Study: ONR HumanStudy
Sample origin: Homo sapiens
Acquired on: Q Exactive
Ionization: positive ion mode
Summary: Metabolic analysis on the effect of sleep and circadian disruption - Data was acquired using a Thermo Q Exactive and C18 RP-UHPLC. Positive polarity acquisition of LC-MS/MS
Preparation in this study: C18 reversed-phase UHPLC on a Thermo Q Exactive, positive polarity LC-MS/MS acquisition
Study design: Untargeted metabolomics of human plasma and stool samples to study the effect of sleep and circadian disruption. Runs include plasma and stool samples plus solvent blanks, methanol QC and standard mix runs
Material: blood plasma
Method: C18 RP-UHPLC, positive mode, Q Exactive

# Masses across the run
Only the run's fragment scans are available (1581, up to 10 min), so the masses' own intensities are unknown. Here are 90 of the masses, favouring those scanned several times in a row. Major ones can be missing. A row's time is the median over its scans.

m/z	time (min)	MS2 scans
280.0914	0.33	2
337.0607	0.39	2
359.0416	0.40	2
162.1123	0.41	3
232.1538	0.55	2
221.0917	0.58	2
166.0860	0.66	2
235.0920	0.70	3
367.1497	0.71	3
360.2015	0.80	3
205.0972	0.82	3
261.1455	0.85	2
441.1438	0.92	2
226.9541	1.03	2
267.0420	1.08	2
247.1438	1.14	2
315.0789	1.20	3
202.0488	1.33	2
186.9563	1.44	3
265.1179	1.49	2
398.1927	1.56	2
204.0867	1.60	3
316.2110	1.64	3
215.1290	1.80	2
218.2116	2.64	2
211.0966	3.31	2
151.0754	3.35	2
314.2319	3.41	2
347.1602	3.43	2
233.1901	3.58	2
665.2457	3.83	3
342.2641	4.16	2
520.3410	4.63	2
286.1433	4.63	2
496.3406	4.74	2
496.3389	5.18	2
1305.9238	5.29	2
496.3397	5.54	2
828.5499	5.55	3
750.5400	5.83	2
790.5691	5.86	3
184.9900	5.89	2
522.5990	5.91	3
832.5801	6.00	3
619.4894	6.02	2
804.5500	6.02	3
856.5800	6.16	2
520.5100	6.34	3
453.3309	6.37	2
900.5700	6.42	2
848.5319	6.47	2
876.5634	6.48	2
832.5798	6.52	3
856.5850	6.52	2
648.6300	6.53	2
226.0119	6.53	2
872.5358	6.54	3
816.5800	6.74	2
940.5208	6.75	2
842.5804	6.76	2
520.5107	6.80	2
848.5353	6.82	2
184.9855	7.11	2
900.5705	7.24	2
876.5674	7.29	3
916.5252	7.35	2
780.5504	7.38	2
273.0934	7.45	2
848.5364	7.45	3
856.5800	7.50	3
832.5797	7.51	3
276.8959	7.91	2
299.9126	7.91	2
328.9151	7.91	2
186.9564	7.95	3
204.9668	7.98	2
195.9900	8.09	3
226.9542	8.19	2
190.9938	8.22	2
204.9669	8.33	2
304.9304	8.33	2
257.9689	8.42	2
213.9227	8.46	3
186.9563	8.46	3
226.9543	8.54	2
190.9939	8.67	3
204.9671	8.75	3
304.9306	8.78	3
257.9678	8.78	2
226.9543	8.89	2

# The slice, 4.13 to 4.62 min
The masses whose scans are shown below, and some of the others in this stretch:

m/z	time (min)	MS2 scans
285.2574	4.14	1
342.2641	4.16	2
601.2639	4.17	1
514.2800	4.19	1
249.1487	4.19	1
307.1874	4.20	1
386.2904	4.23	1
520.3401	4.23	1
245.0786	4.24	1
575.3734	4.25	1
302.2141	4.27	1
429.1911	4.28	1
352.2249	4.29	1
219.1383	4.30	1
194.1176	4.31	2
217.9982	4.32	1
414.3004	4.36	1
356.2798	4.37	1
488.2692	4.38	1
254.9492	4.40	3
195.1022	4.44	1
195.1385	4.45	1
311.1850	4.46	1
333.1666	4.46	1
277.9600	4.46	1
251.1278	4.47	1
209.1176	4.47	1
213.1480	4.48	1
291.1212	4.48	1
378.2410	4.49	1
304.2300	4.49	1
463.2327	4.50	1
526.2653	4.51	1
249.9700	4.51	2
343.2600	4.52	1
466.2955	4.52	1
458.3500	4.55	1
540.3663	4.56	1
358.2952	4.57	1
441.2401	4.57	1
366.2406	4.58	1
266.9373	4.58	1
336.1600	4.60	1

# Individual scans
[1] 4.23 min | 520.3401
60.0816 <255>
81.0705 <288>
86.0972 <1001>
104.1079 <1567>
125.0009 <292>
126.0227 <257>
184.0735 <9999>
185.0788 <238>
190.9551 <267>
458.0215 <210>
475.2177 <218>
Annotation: LPC 18:2, C26H50NO7P, [M+H]+; lysophosphatidylcholine by its class-specific fragments.
Peak assignments: m/z 86.0972 C5H12N+; m/z 104.1079 C5H14NO+; m/z 184.0735 C5H15NO4P+

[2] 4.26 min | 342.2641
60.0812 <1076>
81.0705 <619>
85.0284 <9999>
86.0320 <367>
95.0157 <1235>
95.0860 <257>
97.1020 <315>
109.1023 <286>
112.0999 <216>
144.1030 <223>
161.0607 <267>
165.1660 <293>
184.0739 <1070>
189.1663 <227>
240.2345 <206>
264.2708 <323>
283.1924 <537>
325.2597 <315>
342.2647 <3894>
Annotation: Level 3: CAR 12:1 | C19H35NO4 | [M+H]+.
Peak assignments: m/z 60.0812 C3H10N+; m/z 81.0705 C6H9+; m/z 85.0284 C4H5O2+; m/z 342.2647 C19H36NO4+ precursor

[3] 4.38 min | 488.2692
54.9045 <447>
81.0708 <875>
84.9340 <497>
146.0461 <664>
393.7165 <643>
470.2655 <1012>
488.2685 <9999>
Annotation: Best ion formula, uncertain: C33H34N3O+.

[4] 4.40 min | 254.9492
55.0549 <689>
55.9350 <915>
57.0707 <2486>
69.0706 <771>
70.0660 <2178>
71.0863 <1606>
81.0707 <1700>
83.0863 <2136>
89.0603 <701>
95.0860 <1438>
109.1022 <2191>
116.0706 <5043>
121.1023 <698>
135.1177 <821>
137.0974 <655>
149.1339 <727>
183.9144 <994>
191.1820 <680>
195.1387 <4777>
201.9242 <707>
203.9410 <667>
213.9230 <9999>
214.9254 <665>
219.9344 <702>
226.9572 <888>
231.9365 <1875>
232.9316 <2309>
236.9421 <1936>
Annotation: Likely inorganic or metal-containing ion. A better scan would help confirm this. (p = 0.78)

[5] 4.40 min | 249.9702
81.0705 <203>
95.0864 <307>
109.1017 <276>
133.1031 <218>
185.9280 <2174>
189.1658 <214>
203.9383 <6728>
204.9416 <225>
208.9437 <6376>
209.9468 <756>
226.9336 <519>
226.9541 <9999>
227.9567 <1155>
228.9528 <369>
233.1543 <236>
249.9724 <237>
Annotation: Likely inorganic or metal-containing ion. (p = 0.80)

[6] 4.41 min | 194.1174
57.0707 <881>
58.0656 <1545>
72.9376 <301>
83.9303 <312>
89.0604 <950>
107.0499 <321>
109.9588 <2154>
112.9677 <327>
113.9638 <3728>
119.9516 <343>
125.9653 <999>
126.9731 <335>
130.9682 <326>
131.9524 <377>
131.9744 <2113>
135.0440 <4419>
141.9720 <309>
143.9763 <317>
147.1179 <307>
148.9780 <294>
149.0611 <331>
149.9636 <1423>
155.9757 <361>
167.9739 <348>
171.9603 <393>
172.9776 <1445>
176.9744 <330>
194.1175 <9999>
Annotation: Best ion formula, uncertain: C11H16NO2+.

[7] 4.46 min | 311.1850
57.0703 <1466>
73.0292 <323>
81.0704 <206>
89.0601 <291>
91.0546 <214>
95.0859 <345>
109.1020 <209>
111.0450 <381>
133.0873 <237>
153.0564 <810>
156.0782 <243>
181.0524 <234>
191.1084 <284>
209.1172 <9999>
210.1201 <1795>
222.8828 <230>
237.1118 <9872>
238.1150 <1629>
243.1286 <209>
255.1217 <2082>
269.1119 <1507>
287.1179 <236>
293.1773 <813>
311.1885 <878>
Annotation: Ion C17H27O5+, likely [M+H]+ of C17H26O5; structure open. (p = 0.80).
Peak assignments: m/z 57.0703 C4H9+; m/z 209.1172 C12H17O3+ (loss of C5H10O2); m/z 237.1118 C13H17O4+ (loss of C4H10O); m/z 255.1217 C13H19O5+ (loss of C4H8); m/z 311.1885 C17H27O5+ precursor

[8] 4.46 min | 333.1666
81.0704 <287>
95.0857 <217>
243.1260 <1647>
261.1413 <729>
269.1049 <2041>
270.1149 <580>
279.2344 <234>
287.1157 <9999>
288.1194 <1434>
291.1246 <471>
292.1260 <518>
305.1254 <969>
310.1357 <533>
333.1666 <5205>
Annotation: Comes out with scan 7, and together they fit one molecule, C17H26O5, as [M+H]+ there and [M+Na]+ here. The ion is then C17H26NaO5+.

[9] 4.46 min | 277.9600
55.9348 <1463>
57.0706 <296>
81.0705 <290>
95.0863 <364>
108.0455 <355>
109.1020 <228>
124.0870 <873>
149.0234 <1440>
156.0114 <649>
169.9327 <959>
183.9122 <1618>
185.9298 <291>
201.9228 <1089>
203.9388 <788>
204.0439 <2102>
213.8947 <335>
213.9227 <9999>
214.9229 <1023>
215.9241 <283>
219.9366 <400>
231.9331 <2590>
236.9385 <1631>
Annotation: Likely inorganic or metal-containing ion. (p = 0.80)

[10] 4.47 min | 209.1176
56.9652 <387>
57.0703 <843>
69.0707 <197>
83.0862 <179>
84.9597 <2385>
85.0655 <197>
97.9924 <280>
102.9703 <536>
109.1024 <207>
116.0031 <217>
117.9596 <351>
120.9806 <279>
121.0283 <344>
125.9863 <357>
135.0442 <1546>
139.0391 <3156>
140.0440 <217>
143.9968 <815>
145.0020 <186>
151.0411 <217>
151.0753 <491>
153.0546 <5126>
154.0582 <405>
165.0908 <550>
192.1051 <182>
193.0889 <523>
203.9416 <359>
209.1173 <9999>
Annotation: Best ion formula, uncertain: C12H17O3+. May be an in-source fragment. (p = 0.72).
Peak assignments: m/z 57.0703 C4H9+ (loss of C8H8O3); m/z 121.0283 C7H5O2+ (loss of C5H12O); m/z 135.0442 C8H7O2+ (loss of C4H10O); m/z 139.0391 C7H7O3+ (loss of C5H10); m/z 151.0753 C9H11O2+ (loss of C3H6O); m/z 153.0546 C8H9O3+ (loss of C4H8); m/z 165.0908 C10H13O2+ (loss of C2H4O); m/z 209.1173 C12H17O3+ precursor

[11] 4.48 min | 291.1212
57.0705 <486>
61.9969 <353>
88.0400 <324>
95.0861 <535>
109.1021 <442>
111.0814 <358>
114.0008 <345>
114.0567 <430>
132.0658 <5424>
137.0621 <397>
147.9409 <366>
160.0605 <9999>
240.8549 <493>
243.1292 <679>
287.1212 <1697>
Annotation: The ion is C14H20NaO5+. Another ion of the same compound would help confirm this. Some main peaks are unassigned, so the spectrum may be mixed.

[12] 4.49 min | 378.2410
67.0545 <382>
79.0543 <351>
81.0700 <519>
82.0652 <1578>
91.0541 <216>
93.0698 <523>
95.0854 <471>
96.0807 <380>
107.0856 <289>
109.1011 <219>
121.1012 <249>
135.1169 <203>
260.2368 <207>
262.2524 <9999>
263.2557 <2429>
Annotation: The ion is C18H37NO5P+.

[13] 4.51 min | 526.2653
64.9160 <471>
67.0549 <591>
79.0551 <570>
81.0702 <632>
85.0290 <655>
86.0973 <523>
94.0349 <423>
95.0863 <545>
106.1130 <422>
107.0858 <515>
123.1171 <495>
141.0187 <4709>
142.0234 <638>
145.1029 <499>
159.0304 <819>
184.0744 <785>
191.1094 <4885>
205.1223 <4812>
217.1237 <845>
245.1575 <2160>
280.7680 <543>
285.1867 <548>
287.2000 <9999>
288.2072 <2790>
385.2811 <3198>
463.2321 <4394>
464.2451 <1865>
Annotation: Ion C26H40NO10+, likely [M+NH4]+ of C26H36O10; structure open. A better scan would help confirm this. (p = 0.84).
Peak assignments: m/z 67.0549 C5H7+; m/z 79.0551 C6H7+; m/z 81.0702 C6H9+; m/z 85.0290 C4H5O2+; m/z 95.0863 C7H11+; m/z 107.0858 C8H11+; m/z 123.1171 C9H15+; m/z 141.0187 C6H5O4+; m/z 205.1223 C13H17O2+; m/z 285.1867 C19H25O2+; m/z 287.2000 C19H27O2+; m/z 288.2072 C19H28O2+•; m/z 463.2321 C25H35O8+ (loss of CH5NO2)

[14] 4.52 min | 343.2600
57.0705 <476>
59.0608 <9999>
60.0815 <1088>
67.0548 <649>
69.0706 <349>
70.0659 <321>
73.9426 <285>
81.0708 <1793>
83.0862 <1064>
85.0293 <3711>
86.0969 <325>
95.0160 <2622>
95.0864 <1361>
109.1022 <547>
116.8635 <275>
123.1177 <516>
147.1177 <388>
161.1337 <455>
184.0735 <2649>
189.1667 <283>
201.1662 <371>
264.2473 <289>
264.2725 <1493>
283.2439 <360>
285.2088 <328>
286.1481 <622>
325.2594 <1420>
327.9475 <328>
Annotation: By mass alone: 123.1177 C9H15+, 109.1022 C8H13+, 95.0864 C7H11+, 85.0293 C4H5O2+, 83.0862 C6H11+, 81.0708 C6H9+, 67.0548 C5H7+, 60.0815 C3H10N+, 59.0608 C2H7N2+. Often a marker: 85.0293 (the acylcarnitine marker); isomers are possible. Tentative formulas, best first: C18H35N2O4+, score 0.28. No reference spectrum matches.

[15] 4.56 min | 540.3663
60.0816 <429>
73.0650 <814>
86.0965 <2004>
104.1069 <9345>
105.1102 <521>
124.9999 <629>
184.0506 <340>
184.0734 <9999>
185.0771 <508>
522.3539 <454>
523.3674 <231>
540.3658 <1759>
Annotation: Ion C26H55NO8P+, likely [M+H]+ of C26H54NO8P; structure open. (p = 0.93). Likely class: Glycerophospholipids.
Peak assignments: m/z 60.0816 C3H10N+; m/z 73.0650 C4H9O+; m/z 86.0965 C5H12N+; m/z 104.1069 C5H14NO+; m/z 124.9999 C2H6O4P+; m/z 184.0734 C5H15NO4P+; m/z 522.3539 C26H53NO7P+ (loss of H2O); m/z 540.3658 C26H55NO8P+ precursor

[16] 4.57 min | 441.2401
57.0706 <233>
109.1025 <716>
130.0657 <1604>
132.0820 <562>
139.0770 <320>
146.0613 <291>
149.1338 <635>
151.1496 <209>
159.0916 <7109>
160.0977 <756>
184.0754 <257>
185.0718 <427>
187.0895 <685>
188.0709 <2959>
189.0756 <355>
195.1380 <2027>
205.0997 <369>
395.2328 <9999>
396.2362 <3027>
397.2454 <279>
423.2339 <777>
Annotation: Precursor loses CH2O2 to 395.2328. By mass alone: 159.0916 C10H11N2+, 130.0657 C9H8N+. Often a marker: 159.0916 (tryptophan immonium), 130.0657 (indole methylene); isomers are possible. Formula: undetermined. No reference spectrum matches.

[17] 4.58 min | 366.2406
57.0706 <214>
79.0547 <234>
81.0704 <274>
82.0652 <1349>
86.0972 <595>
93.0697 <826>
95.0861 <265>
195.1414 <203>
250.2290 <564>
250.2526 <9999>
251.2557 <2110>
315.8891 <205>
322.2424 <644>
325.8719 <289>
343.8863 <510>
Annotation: Ion C17H37NO5P+, likely [M+H]+ of C17H36NO5P; structure open.

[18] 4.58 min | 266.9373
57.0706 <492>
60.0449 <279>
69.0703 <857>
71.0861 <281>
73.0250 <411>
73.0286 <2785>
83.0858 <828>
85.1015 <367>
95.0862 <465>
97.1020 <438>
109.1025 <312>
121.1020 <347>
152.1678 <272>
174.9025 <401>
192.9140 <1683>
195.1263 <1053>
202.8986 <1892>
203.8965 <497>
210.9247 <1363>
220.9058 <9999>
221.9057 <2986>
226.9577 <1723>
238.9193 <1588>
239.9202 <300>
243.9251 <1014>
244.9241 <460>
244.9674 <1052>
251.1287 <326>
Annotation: Likely inorganic or metal-containing ion. (p = 0.80)

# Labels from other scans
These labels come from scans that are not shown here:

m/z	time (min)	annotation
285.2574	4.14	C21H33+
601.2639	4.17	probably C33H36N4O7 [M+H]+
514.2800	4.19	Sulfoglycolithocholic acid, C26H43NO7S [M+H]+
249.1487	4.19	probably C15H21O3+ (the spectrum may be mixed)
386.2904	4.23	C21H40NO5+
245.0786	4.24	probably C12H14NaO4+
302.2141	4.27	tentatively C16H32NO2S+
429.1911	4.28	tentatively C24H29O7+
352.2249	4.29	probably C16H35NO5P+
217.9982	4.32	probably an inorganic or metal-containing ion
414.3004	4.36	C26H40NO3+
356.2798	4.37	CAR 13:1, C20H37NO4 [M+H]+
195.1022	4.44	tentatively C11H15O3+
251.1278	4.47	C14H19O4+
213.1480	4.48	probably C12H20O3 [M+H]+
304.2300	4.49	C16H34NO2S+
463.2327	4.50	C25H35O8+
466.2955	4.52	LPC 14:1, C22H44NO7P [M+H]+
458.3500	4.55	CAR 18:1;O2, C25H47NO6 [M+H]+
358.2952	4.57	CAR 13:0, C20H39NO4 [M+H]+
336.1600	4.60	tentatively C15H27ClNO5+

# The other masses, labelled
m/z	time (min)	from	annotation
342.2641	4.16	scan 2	CAR 12:1, C19H35NO4 [M+H]+
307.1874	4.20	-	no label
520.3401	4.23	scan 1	LPC 18:2, C26H50NO7P [M+H]+
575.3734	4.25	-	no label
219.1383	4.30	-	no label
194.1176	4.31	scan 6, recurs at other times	tentatively C11H16NO2+ (perhaps background, or a peak's tail)
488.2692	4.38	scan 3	tentatively C33H34N3O+
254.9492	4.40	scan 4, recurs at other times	probably an inorganic or metal-containing ion (perhaps background, or a peak's tail)
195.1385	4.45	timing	probably [M+H-H2O]+ of the molecule that gives 213.1480 (C12H20O3)
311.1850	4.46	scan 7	probably C17H26O5 [M+H]+
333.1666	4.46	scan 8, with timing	probably [M+Na]+ of the molecule that gives 311.1850 (C17H26O5)
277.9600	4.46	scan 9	probably an inorganic or metal-containing ion
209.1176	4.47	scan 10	tentatively C12H17O3+
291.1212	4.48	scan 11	probably C14H20NaO5+ (the spectrum may be mixed)
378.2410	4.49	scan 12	probably C18H37NO5P+
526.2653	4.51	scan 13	probably C26H36O10 [M+NH4]+
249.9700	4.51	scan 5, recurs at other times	probably an inorganic or metal-containing ion (perhaps background, or a peak's tail)
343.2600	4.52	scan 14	no label
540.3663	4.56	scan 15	probably C26H54NO8P [M+H]+
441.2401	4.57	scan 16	no label
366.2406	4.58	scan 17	probably C17H36NO5P [M+H]+
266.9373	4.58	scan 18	probably an inorganic or metal-containing ion

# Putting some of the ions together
- At 4.46 min, 2 masses probably come from one molecule, C17H26O5: 311.1850 [M+H]+ and 333.1666 [M+Na]+.
- At 4.48 min, 2 masses probably come from one molecule, C12H20O3: 213.1480 [M+H]+ and 195.1385 [M+H-H2O]+.